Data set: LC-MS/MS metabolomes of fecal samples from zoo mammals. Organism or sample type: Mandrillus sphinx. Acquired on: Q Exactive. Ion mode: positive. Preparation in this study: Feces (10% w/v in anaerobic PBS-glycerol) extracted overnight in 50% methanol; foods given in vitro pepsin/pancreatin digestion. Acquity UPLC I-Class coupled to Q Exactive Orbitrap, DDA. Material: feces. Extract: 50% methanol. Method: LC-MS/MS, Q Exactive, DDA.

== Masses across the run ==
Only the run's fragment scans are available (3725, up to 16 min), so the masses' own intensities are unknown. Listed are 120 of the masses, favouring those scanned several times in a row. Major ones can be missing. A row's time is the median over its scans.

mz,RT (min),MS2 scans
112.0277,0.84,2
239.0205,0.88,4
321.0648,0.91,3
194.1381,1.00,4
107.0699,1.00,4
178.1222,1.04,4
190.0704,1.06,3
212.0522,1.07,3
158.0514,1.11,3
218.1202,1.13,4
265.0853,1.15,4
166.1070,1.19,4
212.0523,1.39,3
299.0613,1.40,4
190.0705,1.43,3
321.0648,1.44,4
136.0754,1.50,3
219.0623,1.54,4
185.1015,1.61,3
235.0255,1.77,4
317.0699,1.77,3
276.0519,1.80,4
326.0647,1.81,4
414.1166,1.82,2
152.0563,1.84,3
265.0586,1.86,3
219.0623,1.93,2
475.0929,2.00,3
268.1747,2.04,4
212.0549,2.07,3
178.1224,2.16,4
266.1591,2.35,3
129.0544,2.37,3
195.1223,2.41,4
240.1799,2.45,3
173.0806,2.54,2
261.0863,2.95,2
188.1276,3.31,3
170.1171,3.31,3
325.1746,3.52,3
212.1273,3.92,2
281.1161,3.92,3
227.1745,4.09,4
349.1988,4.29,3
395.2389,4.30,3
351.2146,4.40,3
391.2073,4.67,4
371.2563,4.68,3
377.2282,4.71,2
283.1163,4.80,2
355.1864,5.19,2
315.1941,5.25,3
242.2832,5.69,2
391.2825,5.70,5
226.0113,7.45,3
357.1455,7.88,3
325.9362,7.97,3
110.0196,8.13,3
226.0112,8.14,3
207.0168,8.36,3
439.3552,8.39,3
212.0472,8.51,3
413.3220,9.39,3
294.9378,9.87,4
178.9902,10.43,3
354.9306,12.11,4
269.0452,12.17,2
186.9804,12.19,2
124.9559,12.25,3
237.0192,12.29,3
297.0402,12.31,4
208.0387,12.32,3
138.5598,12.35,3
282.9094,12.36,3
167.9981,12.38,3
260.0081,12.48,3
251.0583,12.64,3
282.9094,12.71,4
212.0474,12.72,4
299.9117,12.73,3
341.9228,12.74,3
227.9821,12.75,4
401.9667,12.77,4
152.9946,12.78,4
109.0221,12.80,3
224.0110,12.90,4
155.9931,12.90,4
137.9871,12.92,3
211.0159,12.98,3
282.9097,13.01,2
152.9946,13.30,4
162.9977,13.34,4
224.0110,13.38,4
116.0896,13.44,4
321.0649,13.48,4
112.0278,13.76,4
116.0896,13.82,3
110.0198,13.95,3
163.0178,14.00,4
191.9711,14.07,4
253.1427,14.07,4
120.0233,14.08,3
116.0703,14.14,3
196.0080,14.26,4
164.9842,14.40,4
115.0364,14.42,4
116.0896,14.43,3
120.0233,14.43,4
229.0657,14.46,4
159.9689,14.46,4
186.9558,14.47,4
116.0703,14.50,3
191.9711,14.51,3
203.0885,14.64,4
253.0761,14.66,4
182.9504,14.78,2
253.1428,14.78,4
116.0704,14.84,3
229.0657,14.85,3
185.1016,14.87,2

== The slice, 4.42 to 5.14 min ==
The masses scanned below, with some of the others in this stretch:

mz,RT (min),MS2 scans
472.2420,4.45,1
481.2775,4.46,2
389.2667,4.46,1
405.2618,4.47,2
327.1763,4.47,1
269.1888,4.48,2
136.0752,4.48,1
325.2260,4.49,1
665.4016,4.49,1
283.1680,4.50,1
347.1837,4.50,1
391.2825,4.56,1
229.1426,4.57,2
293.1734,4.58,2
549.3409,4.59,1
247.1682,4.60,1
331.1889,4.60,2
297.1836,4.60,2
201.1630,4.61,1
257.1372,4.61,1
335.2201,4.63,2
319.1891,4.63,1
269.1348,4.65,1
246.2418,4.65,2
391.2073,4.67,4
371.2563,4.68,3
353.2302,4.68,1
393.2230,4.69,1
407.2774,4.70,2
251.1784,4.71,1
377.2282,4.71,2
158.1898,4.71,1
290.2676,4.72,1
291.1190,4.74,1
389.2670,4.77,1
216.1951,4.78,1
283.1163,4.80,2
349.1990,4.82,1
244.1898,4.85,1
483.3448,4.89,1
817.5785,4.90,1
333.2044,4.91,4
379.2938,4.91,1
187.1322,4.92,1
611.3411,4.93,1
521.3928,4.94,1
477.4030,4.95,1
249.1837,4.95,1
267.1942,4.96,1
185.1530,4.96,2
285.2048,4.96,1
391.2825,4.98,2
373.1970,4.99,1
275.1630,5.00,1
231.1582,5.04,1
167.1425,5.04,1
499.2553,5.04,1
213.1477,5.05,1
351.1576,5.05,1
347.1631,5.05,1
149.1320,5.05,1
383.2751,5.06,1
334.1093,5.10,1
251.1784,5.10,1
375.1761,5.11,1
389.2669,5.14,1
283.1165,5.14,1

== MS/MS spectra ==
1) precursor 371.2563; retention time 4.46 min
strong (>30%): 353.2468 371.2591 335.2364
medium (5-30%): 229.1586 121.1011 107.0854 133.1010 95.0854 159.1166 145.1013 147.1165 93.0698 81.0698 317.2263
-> Ion formula C24H35O3+; adduct and structure open. Class: Steroids and steroid derivatives.
Assigned peaks: 371.2591 C24H35O3+ (precursor); 353.2468 C24H33O2+; 335.2364 C24H31O+; 317.2263 C24H29+; 229.1586 C16H21O+; 159.1166 C12H15+; 147.1165 C11H15+; 145.1013 C11H13+; 133.1010 C10H13+; 121.1011 C9H13+; 107.0854 C8H11+; 95.0854 C7H11+; 93.0698 C7H9+; 81.0698 C6H9+

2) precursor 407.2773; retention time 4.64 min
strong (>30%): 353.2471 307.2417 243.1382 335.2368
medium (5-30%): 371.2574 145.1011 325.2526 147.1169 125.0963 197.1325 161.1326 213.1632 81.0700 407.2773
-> [M+H]+ of C24H38O5. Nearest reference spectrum 3-alpha-7-beta-12-keto, C(CC(=O)O)C(C)C1CCC2C3C(O)CC4CC(O)CCC4(C)C3CC(=O)C12C; the fit is partial, so an isomer is as likely. Belongs to Steroids and steroid derivatives.
Assigned peaks: 407.2773 C24H39O5+ (precursor); 371.2574 C24H35O3+; 353.2471 C24H33O2+; 335.2368 C24H31O+; 325.2526 C23H33O+; 307.2417 C23H31+; 213.1632 C16H21+; 197.1325 C15H17+; 161.1326 C12H17+; 147.1169 C11H15+; 145.1011 C11H13+; 81.0700 C6H9+

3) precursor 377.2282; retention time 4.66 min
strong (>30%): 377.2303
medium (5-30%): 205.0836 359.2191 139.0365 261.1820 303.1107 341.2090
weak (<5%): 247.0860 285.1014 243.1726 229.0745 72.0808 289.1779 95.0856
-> Likely formula C20H34O5 ([M+Na]+, ion C20H34NaO5+).
Assigned peaks: 377.2303 C20H34NaO5+ (precursor); 359.2191 C20H32NaO4+; 289.1779 C16H26NaO3+; 261.1820 C15H26NaO2+; 243.1726 C15H24NaO+; 205.0836 C10H14NaO3+; 139.0365 C5H8NaO3+; 95.0856 C7H11+

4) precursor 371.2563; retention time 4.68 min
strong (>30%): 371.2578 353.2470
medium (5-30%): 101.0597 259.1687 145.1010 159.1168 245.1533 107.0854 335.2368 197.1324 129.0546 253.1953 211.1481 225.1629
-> Appears at about the same time as scan 2, and the two masses fit one molecule, C24H38O5, as [M+H]+ there and [M+H-2H2O]+ here. The ion is then C24H35O3+.
Assigned peaks: 371.2578 C24H35O3+ (precursor); 353.2470 C24H33O2+; 335.2368 C24H31O+; 259.1687 C17H23O2+; 253.1953 C19H25+; 245.1533 C16H21O2+; 225.1629 C17H21+; 211.1481 C16H19+; 197.1324 C15H17+; 159.1168 C12H15+; 145.1010 C11H13+; 107.0854 C8H11+; 101.0597 C5H9O2+

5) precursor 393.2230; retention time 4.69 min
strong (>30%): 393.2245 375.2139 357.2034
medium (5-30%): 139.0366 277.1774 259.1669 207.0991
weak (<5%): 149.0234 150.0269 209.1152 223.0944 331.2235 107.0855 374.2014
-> Tentatively the lipid FA 20:3;O4 (C20H34O6, [M+Na]+).
Assigned peaks: 393.2245 C20H34NaO6+ (precursor); 375.2139 C20H32NaO5+; 277.1774 C15H26NaO3+; 259.1669 C15H24NaO2+; 207.0991 C10H16NaO3+; 149.0234 C8H5O3+; 139.0366 C5H8NaO3+

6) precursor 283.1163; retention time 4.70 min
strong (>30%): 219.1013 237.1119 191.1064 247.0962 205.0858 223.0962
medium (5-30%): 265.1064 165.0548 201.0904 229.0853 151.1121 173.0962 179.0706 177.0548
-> Likely formula C14H18O6 ([M+H]+, ion C14H19O6+).
Assigned peaks: 265.1064 C14H17O5+; 247.0962 C14H15O4+; 237.1119 C13H17O4+; 229.0853 C14H13O3+; 223.0962 C12H15O4+; 219.1013 C13H15O3+; 205.0858 C12H13O3+; 201.0904 C13H13O2+; 191.1064 C12H15O2+; 179.0706 C10H11O3+; 177.0548 C10H9O3+; 173.0962 C12H13O+; 165.0548 C9H9O3+; 151.1121 C10H15O+

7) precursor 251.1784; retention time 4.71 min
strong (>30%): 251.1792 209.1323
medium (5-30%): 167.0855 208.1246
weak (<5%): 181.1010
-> Ion formula C19H23+; adduct and structure open.
Assigned peaks: 251.1792 C19H23+ (precursor); 209.1323 C16H17+; 167.0855 C13H11+

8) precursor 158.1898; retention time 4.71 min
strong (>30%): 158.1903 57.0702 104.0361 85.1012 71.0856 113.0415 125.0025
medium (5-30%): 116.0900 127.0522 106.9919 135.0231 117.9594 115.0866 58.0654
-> Ion formula C10H24N+; adduct and structure open.

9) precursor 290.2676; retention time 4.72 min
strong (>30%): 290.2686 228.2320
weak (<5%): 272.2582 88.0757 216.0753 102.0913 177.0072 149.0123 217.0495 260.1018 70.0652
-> Likely 2-[decyl-[2-(2-hydroxyethoxy)ethyl]amino]ethanol, CCCCCCCCCCN(CCO)CCOCCO or a close isomer (C16H35NO3, [M+H]+). Class: Organonitrogen compounds.
Assigned peaks: 290.2686 C16H36NO3+ (precursor); 272.2582 C16H34NO2+; 228.2320 C14H30NO+; 102.0913 C5H12NO+; 88.0757 C4H10NO+

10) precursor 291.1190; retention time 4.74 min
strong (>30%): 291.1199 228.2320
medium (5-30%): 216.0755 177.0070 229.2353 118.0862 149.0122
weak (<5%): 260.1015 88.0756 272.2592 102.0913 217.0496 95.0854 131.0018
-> Ion formula probably C14H20NaO5+.

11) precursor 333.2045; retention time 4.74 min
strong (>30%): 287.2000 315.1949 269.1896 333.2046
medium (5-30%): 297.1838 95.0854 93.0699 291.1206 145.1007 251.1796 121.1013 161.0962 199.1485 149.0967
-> Ion formula C20H29O4+; adduct and structure open.
Assigned peaks: 333.2046 C20H29O4+ (precursor); 315.1949 C20H27O3+; 297.1838 C20H25O2+; 287.2000 C19H27O2+; 269.1896 C19H25O+; 251.1796 C19H23+; 199.1485 C15H19+; 161.0962 C11H13O+; 149.0967 C10H13O+; 145.1007 C11H13+; 121.1013 C9H13+; 95.0854 C7H11+; 93.0699 C7H9+

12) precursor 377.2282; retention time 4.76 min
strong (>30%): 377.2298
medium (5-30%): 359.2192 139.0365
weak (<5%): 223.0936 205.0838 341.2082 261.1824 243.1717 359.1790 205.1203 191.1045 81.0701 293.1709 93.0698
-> Likely formula C20H34O5 ([M+Na]+, ion C20H34NaO5+).
Assigned peaks: 377.2298 C20H34NaO5+ (precursor); 359.2192 C20H32NaO4+; 261.1824 C15H26NaO2+; 243.1717 C15H24NaO+; 223.0936 C10H16NaO4+; 205.1203 C11H18NaO2+; 205.0838 C10H14NaO3+; 191.1045 C10H16NaO2+; 139.0365 C5H8NaO3+; 93.0698 C7H9+; 81.0701 C6H9+

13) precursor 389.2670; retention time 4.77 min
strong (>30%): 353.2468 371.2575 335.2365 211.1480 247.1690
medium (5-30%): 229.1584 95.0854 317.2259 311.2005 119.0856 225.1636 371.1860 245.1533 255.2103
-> Ion formula C24H37O4+; adduct and structure open. Class: Steroids and steroid derivatives.
Assigned peaks: 371.2575 C24H35O3+; 353.2468 C24H33O2+; 335.2365 C24H31O+; 317.2259 C24H29+; 311.2005 C21H27O2+; 255.2103 C19H27+; 247.1690 C16H23O2+; 245.1533 C16H21O2+; 229.1584 C16H21O+; 225.1636 C17H21+; 211.1480 C16H19+; 119.0856 C9H11+; 95.0854 C7H11+

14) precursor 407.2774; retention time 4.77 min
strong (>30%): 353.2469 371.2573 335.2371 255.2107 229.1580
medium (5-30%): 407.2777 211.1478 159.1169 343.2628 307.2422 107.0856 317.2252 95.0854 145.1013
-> Likely formula C24H38O5 ([M+H]+, ion C24H39O5+). Class: Steroids and steroid derivatives.
Assigned peaks: 407.2777 C24H39O5+ (precursor); 371.2573 C24H35O3+; 353.2469 C24H33O2+; 343.2628 C23H35O2+; 335.2371 C24H31O+; 317.2252 C24H29+; 307.2422 C23H31+; 255.2107 C19H27+; 229.1580 C16H21O+; 211.1478 C16H19+; 159.1169 C12H15+; 145.1013 C11H13+; 107.0856 C8H11+; 95.0854 C7H11+

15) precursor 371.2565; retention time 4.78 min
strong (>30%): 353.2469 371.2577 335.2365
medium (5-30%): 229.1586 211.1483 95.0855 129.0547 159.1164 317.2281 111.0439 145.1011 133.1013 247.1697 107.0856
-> Comes out with scan 2, and the two masses fit one molecule, C24H38O5, as [M+H]+ there and [M+H-2H2O]+ here. So this ion is probably C24H35O3+.
Assigned peaks: 371.2577 C24H35O3+ (precursor); 353.2469 C24H33O2+; 335.2365 C24H31O+; 247.1697 C16H23O2+; 229.1586 C16H21O+; 211.1483 C16H19+; 159.1164 C12H15+; 145.1011 C11H13+; 133.1013 C10H13+; 129.0547 C6H9O3+; 111.0439 C6H7O2+; 107.0856 C8H11+; 95.0855 C7H11+

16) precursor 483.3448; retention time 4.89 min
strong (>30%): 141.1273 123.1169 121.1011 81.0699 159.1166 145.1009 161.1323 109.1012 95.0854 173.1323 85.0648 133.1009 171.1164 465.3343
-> Ion formula C31H47O4+; adduct and structure open.
Assigned peaks: 465.3343 C31H45O3+; 173.1323 C13H17+; 171.1164 C13H15+; 161.1323 C12H17+; 159.1166 C12H15+; 145.1009 C11H13+; 141.1273 C9H17O+; 133.1009 C10H13+; 123.1169 C9H15+; 121.1011 C9H13+; 109.1012 C8H13+; 95.0854 C7H11+; 85.0648 C5H9O+; 81.0699 C6H9+

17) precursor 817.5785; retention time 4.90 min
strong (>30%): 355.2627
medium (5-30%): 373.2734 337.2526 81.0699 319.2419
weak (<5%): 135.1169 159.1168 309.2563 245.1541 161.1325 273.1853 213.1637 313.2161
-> Ion formula C48H81O10+; adduct and structure open. Class: Steroids and steroid derivatives.
Assigned peaks: 373.2734 C24H37O3+; 355.2627 C24H35O2+; 337.2526 C24H33O+; 319.2419 C24H31+; 245.1541 C16H21O2+; 159.1168 C12H15+; 135.1169 C10H15+; 81.0699 C6H9+

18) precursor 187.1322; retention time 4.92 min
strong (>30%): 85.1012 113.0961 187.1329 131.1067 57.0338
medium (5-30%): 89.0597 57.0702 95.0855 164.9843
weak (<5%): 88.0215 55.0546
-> Ion formula C10H19O3+; adduct and structure open.
Assigned peaks: 187.1329 C10H19O3+ (precursor); 131.1067 C7H15O2+; 113.0961 C7H13O+; 95.0855 C7H11+; 89.0597 C4H9O2+; 85.1012 C6H13+; 57.0702 C4H9+; 57.0338 C3H5O+

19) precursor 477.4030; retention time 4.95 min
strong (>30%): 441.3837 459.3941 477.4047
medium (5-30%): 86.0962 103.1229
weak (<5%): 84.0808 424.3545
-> Likely formula C29H52N2O3 ([M+H]+, ion C29H53N2O3+). Class: Steroids and steroid derivatives.
Assigned peaks: 477.4047 C29H53N2O3+ (precursor); 459.3941 C29H51N2O2+; 441.3837 C29H49N2O+; 103.1229 C5H15N2+; 86.0962 C5H12N+; 84.0808 C5H10N+
Ranked candidates for C29H52N2O3 [M+H]+: CC(CCC(=O)NCCCCCN)C1CCC2C3CC(O)C4CC(O)CCC4(C)C3CCC12C (in silico) 0.10; CC(CCC(=O)NCCCN(C)C)C1CCC2C3CCC4CC(O)CCC4(C)C3CC(O)C12C 0.05; none of these 0.85

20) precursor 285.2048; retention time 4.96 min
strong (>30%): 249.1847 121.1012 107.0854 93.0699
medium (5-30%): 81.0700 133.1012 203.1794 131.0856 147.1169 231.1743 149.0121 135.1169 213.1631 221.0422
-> Ion formula C16H29O4+; adduct and structure open.
Assigned peaks: 249.1847 C16H25O2+; 231.1743 C16H23O+; 213.1631 C16H21+; 203.1794 C15H23+; 147.1169 C11H15+; 135.1169 C10H15+; 133.1012 C10H13+; 131.0856 C10H11+; 121.1012 C9H13+; 107.0854 C8H11+; 93.0699 C7H9+; 81.0700 C6H9+

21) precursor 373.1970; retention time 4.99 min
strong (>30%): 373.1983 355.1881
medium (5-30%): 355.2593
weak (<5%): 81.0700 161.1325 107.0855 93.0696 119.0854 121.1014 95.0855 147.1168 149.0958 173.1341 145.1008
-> Likely formula C20H30O5 ([M+Na]+, ion C20H30NaO5+).
Assigned peaks: 373.1983 C20H30NaO5+ (precursor); 355.1881 C20H28NaO4+; 161.1325 C12H17+; 149.0958 C10H13O+; 147.1168 C11H15+; 145.1008 C11H13+; 121.1014 C9H13+; 119.0854 C9H11+; 107.0855 C8H11+; 95.0855 C7H11+; 93.0696 C7H9+; 81.0700 C6H9+

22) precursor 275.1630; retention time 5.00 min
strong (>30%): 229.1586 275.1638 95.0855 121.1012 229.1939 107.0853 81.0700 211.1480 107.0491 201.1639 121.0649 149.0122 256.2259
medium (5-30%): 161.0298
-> Ion formula C17H23O3+; adduct and structure open.
Assigned peaks: 275.1638 C17H23O3+ (precursor); 229.1586 C16H21O+; 211.1480 C16H19+; 201.1639 C15H21+; 121.1012 C9H13+; 121.0649 C8H9O+; 107.0853 C8H11+; 107.0491 C7H7O+; 95.0855 C7H11+; 81.0700 C6H9+

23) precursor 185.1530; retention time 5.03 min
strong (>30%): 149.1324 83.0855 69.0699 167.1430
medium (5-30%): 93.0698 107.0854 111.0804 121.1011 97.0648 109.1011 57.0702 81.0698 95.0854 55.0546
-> Likely delta-Undecalactone, CCCCCCC1CCCC(=O)O1 or a close isomer (C11H20O2, [M+H]+). Class: Lactones.
Assigned peaks: 167.1430 C11H19O+; 149.1324 C11H17+; 121.1011 C9H13+; 111.0804 C7H11O+; 109.1011 C8H13+; 107.0854 C8H11+; 97.0648 C6H9O+; 95.0854 C7H11+; 93.0698 C7H9+; 83.0855 C6H11+; 81.0698 C6H9+; 69.0699 C5H9+; 57.0702 C4H9+; 55.0546 C4H7+
Ranked candidates: delta-Undecalactone, CCCCCCC1CCCC(=O)O1 as [M+H]+ 0.23; 3S-hydroxy-undecanoic acid, CCCCCCCCC(O)CC(=O)O as [M+H-H2O]+ 0.05; gamma-Undecalactone, CCCCCCCC1CCC(=O)O1 as [M+H]+ 0.05; CCCCCCC1(C)CCC(=O)O1 as [M+H]+ 0.04; none of these 0.63

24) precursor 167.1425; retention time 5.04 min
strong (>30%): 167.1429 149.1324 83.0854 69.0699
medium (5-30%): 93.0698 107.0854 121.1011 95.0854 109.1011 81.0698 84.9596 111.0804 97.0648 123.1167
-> Comes out with scan 23, and the two masses fit one molecule, C11H20O2, as [M+H]+ there and [M+H-H2O]+ here. So this ion is probably C11H19O+.
Assigned peaks: 167.1429 C11H19O+ (precursor); 149.1324 C11H17+; 123.1167 C9H15+; 121.1011 C9H13+; 111.0804 C7H11O+; 109.1011 C8H13+; 107.0854 C8H11+; 97.0648 C6H9O+; 95.0854 C7H11+; 93.0698 C7H9+; 83.0854 C6H11+; 81.0698 C6H9+; 69.0699 C5H9+

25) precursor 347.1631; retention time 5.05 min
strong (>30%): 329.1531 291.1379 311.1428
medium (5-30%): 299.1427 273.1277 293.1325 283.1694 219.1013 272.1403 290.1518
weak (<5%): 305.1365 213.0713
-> Level 4: C23H23O3+.
Assigned peaks: 329.1531 C23H21O2+; 311.1428 C23H19O+; 299.1427 C22H19O+; 293.1325 C23H17+; 291.1379 C20H19O2+; 273.1277 C20H17O+; 219.1013 C13H15O3+

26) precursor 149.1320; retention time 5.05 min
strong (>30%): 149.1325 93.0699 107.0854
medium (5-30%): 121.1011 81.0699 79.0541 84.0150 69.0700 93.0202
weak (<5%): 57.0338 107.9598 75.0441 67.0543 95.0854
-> Ion formula C11H17+; adduct and structure open. May be an in-source fragment.
Assigned peaks: 149.1325 C11H17+ (precursor); 121.1011 C9H13+; 107.0854 C8H11+; 95.0854 C7H11+; 93.0699 C7H9+; 81.0699 C6H9+; 79.0541 C6H7+; 69.0700 C5H9+; 67.0543 C5H7+

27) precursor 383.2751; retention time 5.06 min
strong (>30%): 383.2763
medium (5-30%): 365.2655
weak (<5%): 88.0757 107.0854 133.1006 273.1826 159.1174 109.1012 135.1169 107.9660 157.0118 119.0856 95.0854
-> Ion formula probably C20H40NaO5+.
Assigned peaks: 383.2763 C20H40NaO5+ (precursor); 365.2655 C20H38NaO4+; 159.1174 C12H15+; 135.1169 C10H15+; 133.1006 C10H13+; 119.0856 C9H11+; 109.1012 C8H13+; 107.0854 C8H11+; 95.0854 C7H11+

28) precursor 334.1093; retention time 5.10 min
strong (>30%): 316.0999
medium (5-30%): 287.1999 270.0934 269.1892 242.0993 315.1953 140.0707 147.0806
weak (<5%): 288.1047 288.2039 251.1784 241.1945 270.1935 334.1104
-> Neutral losses: H2O to 316.0999, CH2O2 + H2O to 270.0934. Tentative formulas, best first: C11H21NNaO9+, score 0.70; C17H20NO4S+, score 0.30. Top candidate: [M+Na]+ of C11H21NO9. If C11H21NNaO9+: fragments: 316.0999 C11H19NNaO8+, 288.1047 C10H19NNaO7+, 242.0993 C9H17NNaO5+, 147.0806 C10H11O+, 140.0707 C7H10NO2+.

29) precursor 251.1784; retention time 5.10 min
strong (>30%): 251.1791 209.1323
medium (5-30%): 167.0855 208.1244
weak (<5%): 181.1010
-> Ion formula C19H23+; adduct and structure open.
Assigned peaks: 251.1791 C19H23+ (precursor); 209.1323 C16H17+; 167.0855 C13H11+

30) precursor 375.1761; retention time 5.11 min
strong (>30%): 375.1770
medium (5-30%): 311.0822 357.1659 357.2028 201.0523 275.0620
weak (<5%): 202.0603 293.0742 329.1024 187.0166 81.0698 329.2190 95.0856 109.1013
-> Ion formula probably C19H28NaO6+.

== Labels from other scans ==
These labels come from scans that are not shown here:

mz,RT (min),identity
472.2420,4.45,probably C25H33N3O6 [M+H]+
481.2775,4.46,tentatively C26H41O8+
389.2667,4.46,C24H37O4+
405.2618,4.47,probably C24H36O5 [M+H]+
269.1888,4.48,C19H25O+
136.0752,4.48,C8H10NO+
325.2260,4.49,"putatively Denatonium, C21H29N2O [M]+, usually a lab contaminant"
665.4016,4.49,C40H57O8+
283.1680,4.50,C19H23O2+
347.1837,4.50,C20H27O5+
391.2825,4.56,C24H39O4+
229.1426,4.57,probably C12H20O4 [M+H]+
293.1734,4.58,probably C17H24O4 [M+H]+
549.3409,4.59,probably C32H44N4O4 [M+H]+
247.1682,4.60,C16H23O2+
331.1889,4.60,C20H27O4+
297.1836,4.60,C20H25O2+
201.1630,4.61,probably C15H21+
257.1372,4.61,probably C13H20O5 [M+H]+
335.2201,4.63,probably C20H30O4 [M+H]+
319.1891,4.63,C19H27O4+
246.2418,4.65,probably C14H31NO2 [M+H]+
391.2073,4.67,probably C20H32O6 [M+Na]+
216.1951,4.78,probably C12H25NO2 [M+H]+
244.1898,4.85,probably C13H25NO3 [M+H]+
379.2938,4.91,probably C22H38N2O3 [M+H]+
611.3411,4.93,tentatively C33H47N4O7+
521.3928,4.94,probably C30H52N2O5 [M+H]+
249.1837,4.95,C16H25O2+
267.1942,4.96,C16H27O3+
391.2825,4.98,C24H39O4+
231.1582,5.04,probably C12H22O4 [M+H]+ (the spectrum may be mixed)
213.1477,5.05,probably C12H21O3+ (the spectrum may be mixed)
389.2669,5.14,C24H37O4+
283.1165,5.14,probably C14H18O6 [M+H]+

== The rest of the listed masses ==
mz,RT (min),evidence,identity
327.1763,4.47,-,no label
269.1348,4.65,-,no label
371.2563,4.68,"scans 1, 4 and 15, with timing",probably [M+H-2H2O]+ of the molecule that gives 407.2774 (tentatively 3-alpha-7-beta-12-keto or an isomer)
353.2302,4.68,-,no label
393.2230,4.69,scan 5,"tentatively FA 20:3;O4, C20H34O6 [M+Na]+"
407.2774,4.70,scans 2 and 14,"tentatively 3-alpha-7-beta-12-keto or an isomer, C24H38O5 [M+H]+"
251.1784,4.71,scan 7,C19H23+
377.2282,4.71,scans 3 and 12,probably C20H34O5 [M+Na]+
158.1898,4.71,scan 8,probably C10H24N+
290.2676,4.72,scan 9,"likely 2-[decyl-[2-(2-hydroxyethoxy)ethyl]amino]ethanol or an isomer, C16H35NO3 [M+H]+, usually a lab contaminant"
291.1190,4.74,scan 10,tentatively C14H20NaO5+
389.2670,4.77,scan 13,C24H37O4+
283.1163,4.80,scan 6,probably C14H18O6 [M+H]+
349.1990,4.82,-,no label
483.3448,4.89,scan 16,C31H47O4+
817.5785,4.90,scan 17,C48H81O10+
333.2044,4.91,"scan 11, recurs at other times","C20H29O4+ (perhaps background, or a peak's tail)"
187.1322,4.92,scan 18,C10H19O3+
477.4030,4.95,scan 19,probably C29H52N2O3 [M+H]+
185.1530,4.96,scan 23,"likely delta-Undecalactone or an isomer, C11H20O2 [M+H]+"
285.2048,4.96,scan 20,C16H29O4+
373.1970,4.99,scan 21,probably C20H30O5 [M+Na]+
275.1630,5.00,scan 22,C17H23O3+
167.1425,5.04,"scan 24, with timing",probably [M+H-H2O]+ of the molecule that gives 185.1530 (likely delta-Undecalactone or an isomer)
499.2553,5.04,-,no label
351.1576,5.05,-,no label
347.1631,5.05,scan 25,C23H23O3+
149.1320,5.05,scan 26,C11H17+
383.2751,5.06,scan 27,tentatively C20H40NaO5+
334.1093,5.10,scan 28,no label
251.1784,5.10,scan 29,C19H23+
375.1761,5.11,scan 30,tentatively C19H28NaO6+

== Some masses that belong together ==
- At 4.70 min, 2 masses probably come from one molecule, tentatively 3-alpha-7-beta-12-keto or an isomer (C24H38O5): 407.2774 [M+H]+ and 371.2563 [M+H-2H2O]+.
- At 4.96 min, 2 masses probably come from one molecule, likely delta-Undecalactone or an isomer (C11H20O2): 185.1530 [M+H]+ and 167.1425 [M+H-H2O]+.